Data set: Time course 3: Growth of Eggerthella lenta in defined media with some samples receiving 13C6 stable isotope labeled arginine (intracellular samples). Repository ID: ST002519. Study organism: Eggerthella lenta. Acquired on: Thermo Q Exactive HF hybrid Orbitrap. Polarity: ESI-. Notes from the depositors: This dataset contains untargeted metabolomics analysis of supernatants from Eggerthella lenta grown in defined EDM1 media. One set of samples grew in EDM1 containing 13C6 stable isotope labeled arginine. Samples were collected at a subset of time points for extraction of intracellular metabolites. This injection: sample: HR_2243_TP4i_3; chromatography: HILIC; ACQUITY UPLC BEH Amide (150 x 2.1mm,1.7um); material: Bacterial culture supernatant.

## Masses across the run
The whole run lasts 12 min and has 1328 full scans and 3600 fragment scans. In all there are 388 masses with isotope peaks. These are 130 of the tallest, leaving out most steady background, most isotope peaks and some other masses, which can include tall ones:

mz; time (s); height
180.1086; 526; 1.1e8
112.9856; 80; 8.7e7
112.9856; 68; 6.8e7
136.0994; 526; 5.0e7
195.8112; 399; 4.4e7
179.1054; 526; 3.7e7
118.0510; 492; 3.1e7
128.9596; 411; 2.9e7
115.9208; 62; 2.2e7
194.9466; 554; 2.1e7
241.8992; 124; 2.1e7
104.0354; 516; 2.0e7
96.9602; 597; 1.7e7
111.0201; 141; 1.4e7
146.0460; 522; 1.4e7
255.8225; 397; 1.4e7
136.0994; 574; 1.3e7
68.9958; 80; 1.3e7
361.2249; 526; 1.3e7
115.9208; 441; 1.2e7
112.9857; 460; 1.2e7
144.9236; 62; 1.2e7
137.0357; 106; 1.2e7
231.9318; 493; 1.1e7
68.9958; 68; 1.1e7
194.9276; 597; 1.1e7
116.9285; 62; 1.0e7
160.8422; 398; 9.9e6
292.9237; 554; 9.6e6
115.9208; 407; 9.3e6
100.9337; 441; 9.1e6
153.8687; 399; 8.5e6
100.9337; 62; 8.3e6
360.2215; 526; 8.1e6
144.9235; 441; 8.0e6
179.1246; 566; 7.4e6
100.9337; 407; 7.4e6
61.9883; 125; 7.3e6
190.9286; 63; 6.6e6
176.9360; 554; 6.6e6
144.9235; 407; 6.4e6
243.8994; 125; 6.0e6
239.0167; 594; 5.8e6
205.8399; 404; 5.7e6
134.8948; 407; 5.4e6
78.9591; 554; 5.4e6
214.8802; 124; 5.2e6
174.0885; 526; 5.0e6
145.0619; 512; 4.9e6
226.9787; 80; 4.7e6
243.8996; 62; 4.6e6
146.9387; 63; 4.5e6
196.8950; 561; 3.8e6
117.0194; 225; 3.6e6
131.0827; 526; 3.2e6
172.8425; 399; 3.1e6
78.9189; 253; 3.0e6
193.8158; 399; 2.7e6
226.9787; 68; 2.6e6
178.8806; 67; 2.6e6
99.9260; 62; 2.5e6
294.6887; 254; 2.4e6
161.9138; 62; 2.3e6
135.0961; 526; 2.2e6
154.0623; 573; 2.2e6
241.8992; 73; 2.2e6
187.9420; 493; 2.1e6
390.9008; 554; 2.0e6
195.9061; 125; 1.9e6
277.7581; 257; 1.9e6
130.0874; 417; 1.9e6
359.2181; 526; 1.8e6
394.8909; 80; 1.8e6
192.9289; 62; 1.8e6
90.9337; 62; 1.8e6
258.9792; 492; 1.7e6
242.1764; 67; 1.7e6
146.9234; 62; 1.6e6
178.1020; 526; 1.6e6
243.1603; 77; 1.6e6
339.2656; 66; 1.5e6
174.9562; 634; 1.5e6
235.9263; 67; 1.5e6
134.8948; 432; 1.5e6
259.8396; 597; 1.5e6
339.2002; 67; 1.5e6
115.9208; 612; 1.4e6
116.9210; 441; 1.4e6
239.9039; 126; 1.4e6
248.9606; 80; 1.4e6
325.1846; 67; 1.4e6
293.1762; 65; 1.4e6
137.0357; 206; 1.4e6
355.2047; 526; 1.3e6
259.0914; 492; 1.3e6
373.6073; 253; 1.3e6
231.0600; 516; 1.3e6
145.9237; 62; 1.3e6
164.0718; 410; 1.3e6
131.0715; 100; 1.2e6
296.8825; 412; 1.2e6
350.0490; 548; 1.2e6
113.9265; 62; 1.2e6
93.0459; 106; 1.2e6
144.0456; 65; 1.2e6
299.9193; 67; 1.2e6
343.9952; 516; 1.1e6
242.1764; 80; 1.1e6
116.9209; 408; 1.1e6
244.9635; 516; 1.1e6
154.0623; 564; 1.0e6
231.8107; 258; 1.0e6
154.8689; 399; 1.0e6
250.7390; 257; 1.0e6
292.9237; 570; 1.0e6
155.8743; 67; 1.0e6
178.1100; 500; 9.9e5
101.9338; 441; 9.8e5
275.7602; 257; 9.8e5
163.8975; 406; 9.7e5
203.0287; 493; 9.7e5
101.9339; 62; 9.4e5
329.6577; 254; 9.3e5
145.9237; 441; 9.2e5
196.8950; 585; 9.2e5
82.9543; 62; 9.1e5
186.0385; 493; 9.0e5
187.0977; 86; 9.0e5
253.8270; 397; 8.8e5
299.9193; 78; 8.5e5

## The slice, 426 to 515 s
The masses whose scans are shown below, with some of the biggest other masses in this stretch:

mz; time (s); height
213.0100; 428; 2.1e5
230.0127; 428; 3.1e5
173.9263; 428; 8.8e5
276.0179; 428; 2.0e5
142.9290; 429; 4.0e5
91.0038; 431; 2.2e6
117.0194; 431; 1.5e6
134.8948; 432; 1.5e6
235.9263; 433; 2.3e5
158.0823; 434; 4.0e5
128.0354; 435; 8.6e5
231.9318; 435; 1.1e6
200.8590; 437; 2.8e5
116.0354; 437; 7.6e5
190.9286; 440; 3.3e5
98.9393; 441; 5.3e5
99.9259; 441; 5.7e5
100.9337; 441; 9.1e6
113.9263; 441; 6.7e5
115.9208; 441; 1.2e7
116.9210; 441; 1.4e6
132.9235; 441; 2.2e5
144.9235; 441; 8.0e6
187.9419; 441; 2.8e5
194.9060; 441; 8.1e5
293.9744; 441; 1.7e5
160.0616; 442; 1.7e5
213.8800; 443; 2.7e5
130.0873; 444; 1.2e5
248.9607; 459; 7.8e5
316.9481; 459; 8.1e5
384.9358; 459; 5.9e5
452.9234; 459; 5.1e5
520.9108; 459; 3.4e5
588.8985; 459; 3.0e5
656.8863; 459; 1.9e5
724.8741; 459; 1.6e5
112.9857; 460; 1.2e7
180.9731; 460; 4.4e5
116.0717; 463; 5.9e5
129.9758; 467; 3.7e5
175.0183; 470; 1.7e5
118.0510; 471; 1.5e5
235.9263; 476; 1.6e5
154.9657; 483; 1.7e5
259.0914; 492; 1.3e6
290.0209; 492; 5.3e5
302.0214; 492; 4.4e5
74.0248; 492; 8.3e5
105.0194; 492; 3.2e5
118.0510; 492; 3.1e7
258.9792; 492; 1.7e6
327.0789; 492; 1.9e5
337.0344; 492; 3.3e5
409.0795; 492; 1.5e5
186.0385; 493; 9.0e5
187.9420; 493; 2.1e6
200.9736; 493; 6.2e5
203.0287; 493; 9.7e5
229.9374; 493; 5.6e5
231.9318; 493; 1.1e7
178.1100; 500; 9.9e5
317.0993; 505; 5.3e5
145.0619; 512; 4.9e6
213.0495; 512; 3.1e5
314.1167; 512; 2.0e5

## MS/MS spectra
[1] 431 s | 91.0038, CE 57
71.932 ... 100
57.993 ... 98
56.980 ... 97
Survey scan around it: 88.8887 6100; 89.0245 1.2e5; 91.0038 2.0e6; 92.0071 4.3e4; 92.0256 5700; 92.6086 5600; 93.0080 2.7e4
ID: Best ion formula, uncertain: C2H3O4-. Much of the strong signal is not assigned to this ion.

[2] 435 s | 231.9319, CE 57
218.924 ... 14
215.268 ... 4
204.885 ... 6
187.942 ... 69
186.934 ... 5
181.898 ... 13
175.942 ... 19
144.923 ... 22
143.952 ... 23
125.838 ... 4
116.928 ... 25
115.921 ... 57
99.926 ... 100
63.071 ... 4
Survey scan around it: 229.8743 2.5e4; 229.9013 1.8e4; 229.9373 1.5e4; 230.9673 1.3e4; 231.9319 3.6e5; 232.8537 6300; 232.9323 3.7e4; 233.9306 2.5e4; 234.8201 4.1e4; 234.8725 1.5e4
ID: Reads as inorganic or metal-containing ion. Estimated probability 0.80.

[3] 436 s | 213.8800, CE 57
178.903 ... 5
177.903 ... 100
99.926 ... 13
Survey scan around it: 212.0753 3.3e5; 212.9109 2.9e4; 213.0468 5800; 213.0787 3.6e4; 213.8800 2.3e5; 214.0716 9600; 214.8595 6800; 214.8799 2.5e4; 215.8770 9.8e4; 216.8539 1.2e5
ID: Reads as inorganic or metal-containing ion. Estimated probability 0.80.

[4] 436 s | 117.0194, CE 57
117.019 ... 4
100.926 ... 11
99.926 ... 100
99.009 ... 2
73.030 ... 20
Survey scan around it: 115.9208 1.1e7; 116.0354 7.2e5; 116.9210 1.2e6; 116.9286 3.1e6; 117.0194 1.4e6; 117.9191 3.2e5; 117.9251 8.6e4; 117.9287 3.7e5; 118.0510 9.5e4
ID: Ion formula C4H5O4-; adduct and structure open. The spectrum may be mixed.

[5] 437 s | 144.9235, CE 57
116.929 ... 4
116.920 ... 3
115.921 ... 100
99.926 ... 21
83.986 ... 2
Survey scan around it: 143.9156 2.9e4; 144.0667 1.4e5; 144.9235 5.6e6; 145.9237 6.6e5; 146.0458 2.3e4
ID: Reads as inorganic or metal-containing ion. Estimated probability 0.80.

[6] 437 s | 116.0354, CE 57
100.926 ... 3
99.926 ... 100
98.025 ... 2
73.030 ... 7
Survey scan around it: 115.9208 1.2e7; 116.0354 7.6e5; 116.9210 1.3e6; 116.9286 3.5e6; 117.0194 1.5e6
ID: Ion formula C4H6NO3-; adduct and structure open. Much of the strong signal is not assigned to this ion. The spectrum may be mixed.

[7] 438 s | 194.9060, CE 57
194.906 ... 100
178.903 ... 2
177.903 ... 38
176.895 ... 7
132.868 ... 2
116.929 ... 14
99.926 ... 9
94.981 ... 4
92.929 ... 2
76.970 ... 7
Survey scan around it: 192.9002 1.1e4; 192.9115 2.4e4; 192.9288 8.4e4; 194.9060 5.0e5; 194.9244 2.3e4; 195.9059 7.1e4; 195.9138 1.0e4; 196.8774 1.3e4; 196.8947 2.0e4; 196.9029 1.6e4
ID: Reads as inorganic or metal-containing ion. Estimated probability 0.80.

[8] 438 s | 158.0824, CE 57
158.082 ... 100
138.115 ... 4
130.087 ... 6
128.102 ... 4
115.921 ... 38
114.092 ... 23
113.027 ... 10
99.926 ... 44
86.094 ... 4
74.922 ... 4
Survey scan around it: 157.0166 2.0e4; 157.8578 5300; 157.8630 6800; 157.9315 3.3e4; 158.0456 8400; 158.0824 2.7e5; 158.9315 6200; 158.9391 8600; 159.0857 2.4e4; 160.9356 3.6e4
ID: Reads as inorganic or metal-containing ion. Estimated probability 0.80.

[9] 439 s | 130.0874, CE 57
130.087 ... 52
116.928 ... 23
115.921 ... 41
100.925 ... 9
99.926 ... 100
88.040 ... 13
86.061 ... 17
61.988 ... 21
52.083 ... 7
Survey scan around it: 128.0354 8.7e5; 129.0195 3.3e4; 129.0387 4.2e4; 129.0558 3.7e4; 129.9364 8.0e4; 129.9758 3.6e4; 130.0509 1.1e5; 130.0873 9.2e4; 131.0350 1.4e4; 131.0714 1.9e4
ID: Best ion formula, uncertain: C6H12NO2-. Much of the strong signal is not assigned to this ion. The spectrum may be mixed.

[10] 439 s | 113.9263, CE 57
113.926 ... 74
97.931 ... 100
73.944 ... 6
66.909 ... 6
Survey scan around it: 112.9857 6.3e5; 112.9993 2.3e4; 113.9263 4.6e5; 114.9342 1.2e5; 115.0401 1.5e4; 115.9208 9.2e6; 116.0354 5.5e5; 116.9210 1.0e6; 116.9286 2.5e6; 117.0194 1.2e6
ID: Reads as inorganic or metal-containing ion. This scan alone may not settle the call. Estimated probability 0.78.

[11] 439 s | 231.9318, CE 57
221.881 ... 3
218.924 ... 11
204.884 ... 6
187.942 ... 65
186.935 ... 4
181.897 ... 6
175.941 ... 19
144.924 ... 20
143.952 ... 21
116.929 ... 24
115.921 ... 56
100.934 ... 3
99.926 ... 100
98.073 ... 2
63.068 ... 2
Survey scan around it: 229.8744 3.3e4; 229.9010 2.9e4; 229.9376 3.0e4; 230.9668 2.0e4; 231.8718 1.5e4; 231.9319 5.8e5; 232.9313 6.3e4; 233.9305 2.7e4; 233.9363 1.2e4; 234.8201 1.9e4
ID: Reads as inorganic or metal-containing ion. Estimated probability 0.80.

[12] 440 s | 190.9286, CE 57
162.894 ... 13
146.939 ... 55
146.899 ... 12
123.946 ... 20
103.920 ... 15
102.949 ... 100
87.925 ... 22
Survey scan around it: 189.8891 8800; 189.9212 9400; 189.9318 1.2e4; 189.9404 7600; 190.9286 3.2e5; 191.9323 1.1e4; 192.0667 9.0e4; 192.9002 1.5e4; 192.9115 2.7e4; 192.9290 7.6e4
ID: Reads as inorganic or metal-containing ion. Estimated probability 0.80.

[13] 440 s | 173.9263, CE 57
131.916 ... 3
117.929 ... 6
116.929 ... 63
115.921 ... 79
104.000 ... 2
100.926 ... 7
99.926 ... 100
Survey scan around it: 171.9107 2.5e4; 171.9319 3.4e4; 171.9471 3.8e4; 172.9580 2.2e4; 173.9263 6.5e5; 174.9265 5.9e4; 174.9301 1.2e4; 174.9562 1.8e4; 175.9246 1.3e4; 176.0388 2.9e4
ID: Reads as metal adduct ion. Estimated probability 0.86.

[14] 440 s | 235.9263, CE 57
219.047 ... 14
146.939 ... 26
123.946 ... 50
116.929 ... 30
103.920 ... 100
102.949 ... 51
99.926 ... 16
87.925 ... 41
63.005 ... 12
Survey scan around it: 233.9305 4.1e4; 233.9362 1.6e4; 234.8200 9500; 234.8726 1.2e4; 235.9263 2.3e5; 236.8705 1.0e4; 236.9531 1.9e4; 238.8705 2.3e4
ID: Reads as inorganic or metal-containing ion. Estimated probability 0.80.

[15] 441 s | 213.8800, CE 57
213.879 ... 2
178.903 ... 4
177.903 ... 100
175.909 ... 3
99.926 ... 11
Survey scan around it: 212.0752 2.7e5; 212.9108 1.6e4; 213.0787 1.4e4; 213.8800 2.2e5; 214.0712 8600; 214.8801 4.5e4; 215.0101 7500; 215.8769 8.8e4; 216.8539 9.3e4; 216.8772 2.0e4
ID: Reads as inorganic or metal-containing ion. Estimated probability 0.80.

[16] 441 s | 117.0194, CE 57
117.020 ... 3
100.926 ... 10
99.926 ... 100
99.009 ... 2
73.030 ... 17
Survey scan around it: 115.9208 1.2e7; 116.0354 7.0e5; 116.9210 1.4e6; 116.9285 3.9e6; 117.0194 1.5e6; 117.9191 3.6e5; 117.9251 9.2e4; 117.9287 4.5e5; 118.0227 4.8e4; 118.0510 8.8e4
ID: Ion formula C4H5O4-; adduct and structure open. The spectrum may be mixed.

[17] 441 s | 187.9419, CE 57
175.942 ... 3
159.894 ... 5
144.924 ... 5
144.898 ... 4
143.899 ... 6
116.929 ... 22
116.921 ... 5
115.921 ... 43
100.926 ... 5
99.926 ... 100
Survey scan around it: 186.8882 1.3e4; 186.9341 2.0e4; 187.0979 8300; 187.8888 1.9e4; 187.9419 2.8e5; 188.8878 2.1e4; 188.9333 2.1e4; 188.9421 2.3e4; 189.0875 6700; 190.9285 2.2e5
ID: Reads as inorganic or metal-containing ion. Estimated probability 0.80.

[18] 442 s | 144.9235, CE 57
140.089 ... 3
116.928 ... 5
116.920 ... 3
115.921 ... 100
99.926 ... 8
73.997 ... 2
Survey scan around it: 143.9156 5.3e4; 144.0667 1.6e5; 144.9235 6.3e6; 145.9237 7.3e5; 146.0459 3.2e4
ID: Reads as inorganic or metal-containing ion. Estimated probability 0.80.

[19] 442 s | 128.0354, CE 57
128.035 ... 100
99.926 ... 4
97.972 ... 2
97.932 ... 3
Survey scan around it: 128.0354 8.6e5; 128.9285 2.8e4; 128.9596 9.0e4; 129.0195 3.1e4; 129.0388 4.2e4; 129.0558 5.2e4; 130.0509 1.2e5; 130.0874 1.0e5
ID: Best ion formula, uncertain: C5H6NO3-.

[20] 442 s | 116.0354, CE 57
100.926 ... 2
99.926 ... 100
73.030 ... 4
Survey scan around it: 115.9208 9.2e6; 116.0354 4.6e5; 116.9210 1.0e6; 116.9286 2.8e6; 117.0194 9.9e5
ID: Ion formula C4H6NO3-; adduct and structure open. Much of the strong signal is not assigned to this ion. The spectrum may be mixed.

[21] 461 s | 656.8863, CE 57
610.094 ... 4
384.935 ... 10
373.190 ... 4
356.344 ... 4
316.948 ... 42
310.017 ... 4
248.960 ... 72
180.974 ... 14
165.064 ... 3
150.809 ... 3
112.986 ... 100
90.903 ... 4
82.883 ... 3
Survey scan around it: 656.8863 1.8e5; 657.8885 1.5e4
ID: Reads as inorganic or metal-containing ion. Estimated probability 0.80.

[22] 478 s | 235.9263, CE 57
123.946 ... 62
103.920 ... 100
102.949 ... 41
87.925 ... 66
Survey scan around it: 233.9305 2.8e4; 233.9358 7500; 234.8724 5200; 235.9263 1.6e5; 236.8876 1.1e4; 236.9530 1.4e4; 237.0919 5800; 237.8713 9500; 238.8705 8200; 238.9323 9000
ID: Reads as inorganic or metal-containing ion. Estimated probability 0.80.

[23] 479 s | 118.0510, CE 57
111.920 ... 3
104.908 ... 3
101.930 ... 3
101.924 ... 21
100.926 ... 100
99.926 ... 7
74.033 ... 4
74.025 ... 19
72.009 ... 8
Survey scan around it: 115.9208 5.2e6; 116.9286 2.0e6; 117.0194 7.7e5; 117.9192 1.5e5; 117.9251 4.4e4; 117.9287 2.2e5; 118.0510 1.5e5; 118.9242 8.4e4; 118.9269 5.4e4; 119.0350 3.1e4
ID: Best ion formula, uncertain: C4H8NO3-. This spectrum alone may not be enough to confirm it. The spectrum may be mixed.

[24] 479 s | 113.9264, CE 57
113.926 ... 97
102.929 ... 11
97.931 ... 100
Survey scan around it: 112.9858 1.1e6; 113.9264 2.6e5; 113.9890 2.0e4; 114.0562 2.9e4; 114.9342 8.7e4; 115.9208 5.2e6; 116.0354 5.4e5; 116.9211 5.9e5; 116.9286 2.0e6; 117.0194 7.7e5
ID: Reads as inorganic or metal-containing ion. This scan alone may not settle the call. Estimated probability 0.78.

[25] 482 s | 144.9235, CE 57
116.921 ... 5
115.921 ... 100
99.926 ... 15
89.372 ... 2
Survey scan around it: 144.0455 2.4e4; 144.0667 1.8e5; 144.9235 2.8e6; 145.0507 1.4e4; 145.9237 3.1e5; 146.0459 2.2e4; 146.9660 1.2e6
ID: Reads as inorganic or metal-containing ion. Estimated probability 0.80.

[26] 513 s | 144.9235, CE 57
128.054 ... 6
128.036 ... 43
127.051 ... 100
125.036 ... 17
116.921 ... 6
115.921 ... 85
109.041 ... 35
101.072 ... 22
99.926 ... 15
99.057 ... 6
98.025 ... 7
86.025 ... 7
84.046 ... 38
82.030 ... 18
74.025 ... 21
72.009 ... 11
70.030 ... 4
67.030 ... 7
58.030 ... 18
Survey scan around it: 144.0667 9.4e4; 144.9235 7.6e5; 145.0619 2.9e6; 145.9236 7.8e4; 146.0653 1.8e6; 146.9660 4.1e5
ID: Reads as metal adduct ion. This scan alone may not settle the call. Estimated probability 0.74. The spectrum may be mixed.

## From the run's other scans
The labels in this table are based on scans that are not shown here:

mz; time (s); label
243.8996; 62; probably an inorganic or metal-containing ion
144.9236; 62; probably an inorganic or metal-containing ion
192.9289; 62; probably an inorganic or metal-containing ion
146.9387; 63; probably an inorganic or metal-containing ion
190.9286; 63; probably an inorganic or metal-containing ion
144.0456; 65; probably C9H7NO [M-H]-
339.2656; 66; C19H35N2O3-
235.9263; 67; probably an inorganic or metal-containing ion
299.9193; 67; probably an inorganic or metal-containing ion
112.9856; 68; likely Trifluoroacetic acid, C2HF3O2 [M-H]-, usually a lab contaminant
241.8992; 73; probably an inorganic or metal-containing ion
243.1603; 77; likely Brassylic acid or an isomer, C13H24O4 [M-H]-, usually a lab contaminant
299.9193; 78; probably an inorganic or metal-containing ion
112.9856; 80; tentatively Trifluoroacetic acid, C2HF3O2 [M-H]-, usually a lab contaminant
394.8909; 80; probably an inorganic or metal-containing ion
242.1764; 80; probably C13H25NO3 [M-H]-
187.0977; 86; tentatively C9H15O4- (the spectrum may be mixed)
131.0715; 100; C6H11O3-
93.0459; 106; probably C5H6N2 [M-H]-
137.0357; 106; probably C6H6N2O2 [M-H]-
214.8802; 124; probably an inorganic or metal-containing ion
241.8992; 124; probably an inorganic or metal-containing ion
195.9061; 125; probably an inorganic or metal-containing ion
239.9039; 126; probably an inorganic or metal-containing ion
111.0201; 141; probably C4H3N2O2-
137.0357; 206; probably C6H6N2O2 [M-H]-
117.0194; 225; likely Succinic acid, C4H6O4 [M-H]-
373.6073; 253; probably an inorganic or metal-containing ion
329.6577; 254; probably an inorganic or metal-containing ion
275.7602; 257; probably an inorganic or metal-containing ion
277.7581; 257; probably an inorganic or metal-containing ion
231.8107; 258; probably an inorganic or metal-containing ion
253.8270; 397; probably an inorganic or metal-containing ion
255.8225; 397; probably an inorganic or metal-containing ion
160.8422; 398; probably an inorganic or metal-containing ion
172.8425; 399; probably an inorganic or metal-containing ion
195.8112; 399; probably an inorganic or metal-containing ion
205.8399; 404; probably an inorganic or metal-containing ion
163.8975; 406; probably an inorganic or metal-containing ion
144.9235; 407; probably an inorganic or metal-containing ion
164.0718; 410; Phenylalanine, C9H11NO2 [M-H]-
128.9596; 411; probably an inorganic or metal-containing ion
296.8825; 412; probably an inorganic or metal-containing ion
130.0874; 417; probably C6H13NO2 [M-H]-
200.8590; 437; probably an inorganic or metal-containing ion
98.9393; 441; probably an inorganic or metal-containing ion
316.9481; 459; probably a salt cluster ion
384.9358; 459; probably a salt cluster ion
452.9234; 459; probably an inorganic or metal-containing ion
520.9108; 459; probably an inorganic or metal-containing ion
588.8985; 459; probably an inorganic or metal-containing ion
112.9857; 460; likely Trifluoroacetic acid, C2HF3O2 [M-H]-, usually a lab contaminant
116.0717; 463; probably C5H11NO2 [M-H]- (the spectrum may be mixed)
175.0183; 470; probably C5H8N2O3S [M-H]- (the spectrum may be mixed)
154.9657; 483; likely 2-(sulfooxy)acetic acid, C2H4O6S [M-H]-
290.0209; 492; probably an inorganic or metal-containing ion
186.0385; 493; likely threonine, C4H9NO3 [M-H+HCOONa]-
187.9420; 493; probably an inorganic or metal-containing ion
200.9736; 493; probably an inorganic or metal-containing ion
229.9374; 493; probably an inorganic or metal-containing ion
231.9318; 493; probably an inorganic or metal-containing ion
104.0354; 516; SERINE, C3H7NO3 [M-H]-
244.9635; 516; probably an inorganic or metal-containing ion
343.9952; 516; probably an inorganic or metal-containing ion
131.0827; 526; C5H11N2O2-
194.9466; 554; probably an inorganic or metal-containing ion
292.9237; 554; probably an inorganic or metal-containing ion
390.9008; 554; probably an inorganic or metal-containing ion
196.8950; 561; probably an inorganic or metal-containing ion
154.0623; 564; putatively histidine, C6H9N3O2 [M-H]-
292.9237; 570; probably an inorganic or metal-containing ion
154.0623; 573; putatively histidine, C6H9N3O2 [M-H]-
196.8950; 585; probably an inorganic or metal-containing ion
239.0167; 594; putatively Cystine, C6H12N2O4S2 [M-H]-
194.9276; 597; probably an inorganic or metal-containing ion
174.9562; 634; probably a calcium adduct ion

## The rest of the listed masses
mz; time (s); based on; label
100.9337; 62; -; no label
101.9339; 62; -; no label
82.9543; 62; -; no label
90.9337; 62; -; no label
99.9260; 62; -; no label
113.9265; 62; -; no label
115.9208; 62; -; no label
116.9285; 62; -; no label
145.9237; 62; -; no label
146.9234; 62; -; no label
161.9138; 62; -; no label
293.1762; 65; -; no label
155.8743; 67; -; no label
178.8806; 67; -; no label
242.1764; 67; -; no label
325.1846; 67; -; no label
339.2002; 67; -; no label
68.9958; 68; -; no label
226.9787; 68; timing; probably [2M-H]- of the molecule that gives 112.9856 (likely Trifluoroacetic acid), usually a lab contaminant
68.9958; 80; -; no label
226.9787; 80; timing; probably [2M-H]- of the molecule that gives 112.9856 (tentatively Trifluoroacetic acid), usually a lab contaminant
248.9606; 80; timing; probably [2M+Na-2H]- of the molecule that gives 112.9856 (tentatively Trifluoroacetic acid), usually a lab contaminant
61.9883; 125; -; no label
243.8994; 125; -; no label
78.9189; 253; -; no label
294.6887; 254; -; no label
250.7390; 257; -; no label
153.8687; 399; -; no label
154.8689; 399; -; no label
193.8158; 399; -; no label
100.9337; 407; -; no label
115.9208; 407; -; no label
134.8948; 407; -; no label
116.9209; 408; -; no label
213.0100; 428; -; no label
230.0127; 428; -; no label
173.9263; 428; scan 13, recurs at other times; probably a metal adduct ion (perhaps background, or a peak's tail)
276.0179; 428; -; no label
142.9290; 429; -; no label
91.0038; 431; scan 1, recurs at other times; tentatively C2H3O4- (the spectrum may be mixed) (perhaps background, or a peak's tail)
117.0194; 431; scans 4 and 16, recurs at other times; probably C4H5O4- (the spectrum may be mixed) (perhaps background, or a peak's tail)
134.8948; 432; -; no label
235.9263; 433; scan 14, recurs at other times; probably an inorganic or metal-containing ion (perhaps background, or a peak's tail)
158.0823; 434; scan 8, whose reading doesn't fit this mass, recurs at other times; no label (perhaps background, or a peak's tail)
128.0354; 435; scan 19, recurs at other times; tentatively C5H6NO3- (perhaps background, or a peak's tail)
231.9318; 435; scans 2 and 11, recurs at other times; probably an inorganic or metal-containing ion (perhaps background, or a peak's tail)
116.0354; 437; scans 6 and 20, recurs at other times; probably C4H6NO3- (the spectrum may be mixed) (perhaps background, or a peak's tail)
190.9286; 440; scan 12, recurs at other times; probably an inorganic or metal-containing ion (perhaps background, or a peak's tail)
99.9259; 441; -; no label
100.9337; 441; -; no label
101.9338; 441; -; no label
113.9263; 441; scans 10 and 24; probably an inorganic or metal-containing ion
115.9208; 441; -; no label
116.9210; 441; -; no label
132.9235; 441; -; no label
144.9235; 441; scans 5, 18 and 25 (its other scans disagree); probably an inorganic or metal-containing ion
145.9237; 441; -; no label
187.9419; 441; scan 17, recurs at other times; probably an inorganic or metal-containing ion (perhaps background, or a peak's tail)
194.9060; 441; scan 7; probably an inorganic or metal-containing ion
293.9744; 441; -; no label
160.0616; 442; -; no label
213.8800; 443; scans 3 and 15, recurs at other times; probably an inorganic or metal-containing ion (perhaps background, or a peak's tail)
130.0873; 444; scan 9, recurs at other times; tentatively C6H12NO2- (the spectrum may be mixed) (perhaps background, or a peak's tail)
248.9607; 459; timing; probably [2M+Na-2H]- of the molecule that gives 112.9857 (likely Trifluoroacetic acid), usually a lab contaminant
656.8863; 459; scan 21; probably an inorganic or metal-containing ion
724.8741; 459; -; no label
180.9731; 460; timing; probably [M-H+HCOONa]- of the molecule that gives 112.9857 (likely Trifluoroacetic acid), usually a lab contaminant
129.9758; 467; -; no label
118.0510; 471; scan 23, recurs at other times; tentatively C4H8NO3- (the spectrum may be mixed) (perhaps background, or a peak's tail)
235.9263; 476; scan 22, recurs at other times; probably an inorganic or metal-containing ion (perhaps background, or a peak's tail)
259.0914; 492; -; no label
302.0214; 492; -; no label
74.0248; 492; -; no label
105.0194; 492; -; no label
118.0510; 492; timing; probably [M-H]- of the molecule that gives 186.0385 (likely threonine)
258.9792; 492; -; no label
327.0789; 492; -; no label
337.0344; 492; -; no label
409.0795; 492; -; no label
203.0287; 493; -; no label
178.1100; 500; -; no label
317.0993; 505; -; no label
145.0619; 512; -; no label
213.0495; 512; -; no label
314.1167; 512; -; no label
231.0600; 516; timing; probably [2M+Na-2H]- of the molecule that gives 104.0354 (SERINE)
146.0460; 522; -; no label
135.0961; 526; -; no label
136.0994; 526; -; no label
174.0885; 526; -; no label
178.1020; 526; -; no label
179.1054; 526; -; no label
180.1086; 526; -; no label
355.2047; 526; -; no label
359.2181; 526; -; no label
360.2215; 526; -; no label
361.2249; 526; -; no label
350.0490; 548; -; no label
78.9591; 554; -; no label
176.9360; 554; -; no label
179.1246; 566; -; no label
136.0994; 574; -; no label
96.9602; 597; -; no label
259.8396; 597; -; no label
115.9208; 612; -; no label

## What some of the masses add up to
- At 68 s, 2 masses probably come from one molecule, likely Trifluoroacetic acid (C2HF3O2), usually a lab contaminant: 112.9856 [M-H]- and 226.9787 [2M-H]-.
- At 80 s, 3 masses probably come from one molecule, tentatively Trifluoroacetic acid (C2HF3O2), usually a lab contaminant: 112.9856 [M-H]-, 226.9787 [2M-H]- and 248.9606 [2M+Na-2H]-.
- At 460 s, 3 masses probably come from one molecule, likely Trifluoroacetic acid (C2HF3O2), usually a lab contaminant: 112.9857 [M-H]-, 180.9731 [M-H+HCOONa]- and 248.9607 [2M+Na-2H]-.
- At 493 s, 2 masses probably come from one molecule, likely threonine (C4H9NO3): 186.0385 [M-H+HCOONa]- and 118.0510 [M-H]-.
- At 516 s, 2 masses probably come from one molecule, SERINE (C3H7NO3): 104.0354 [M-H]- and 231.0600 [2M+Na-2H]-.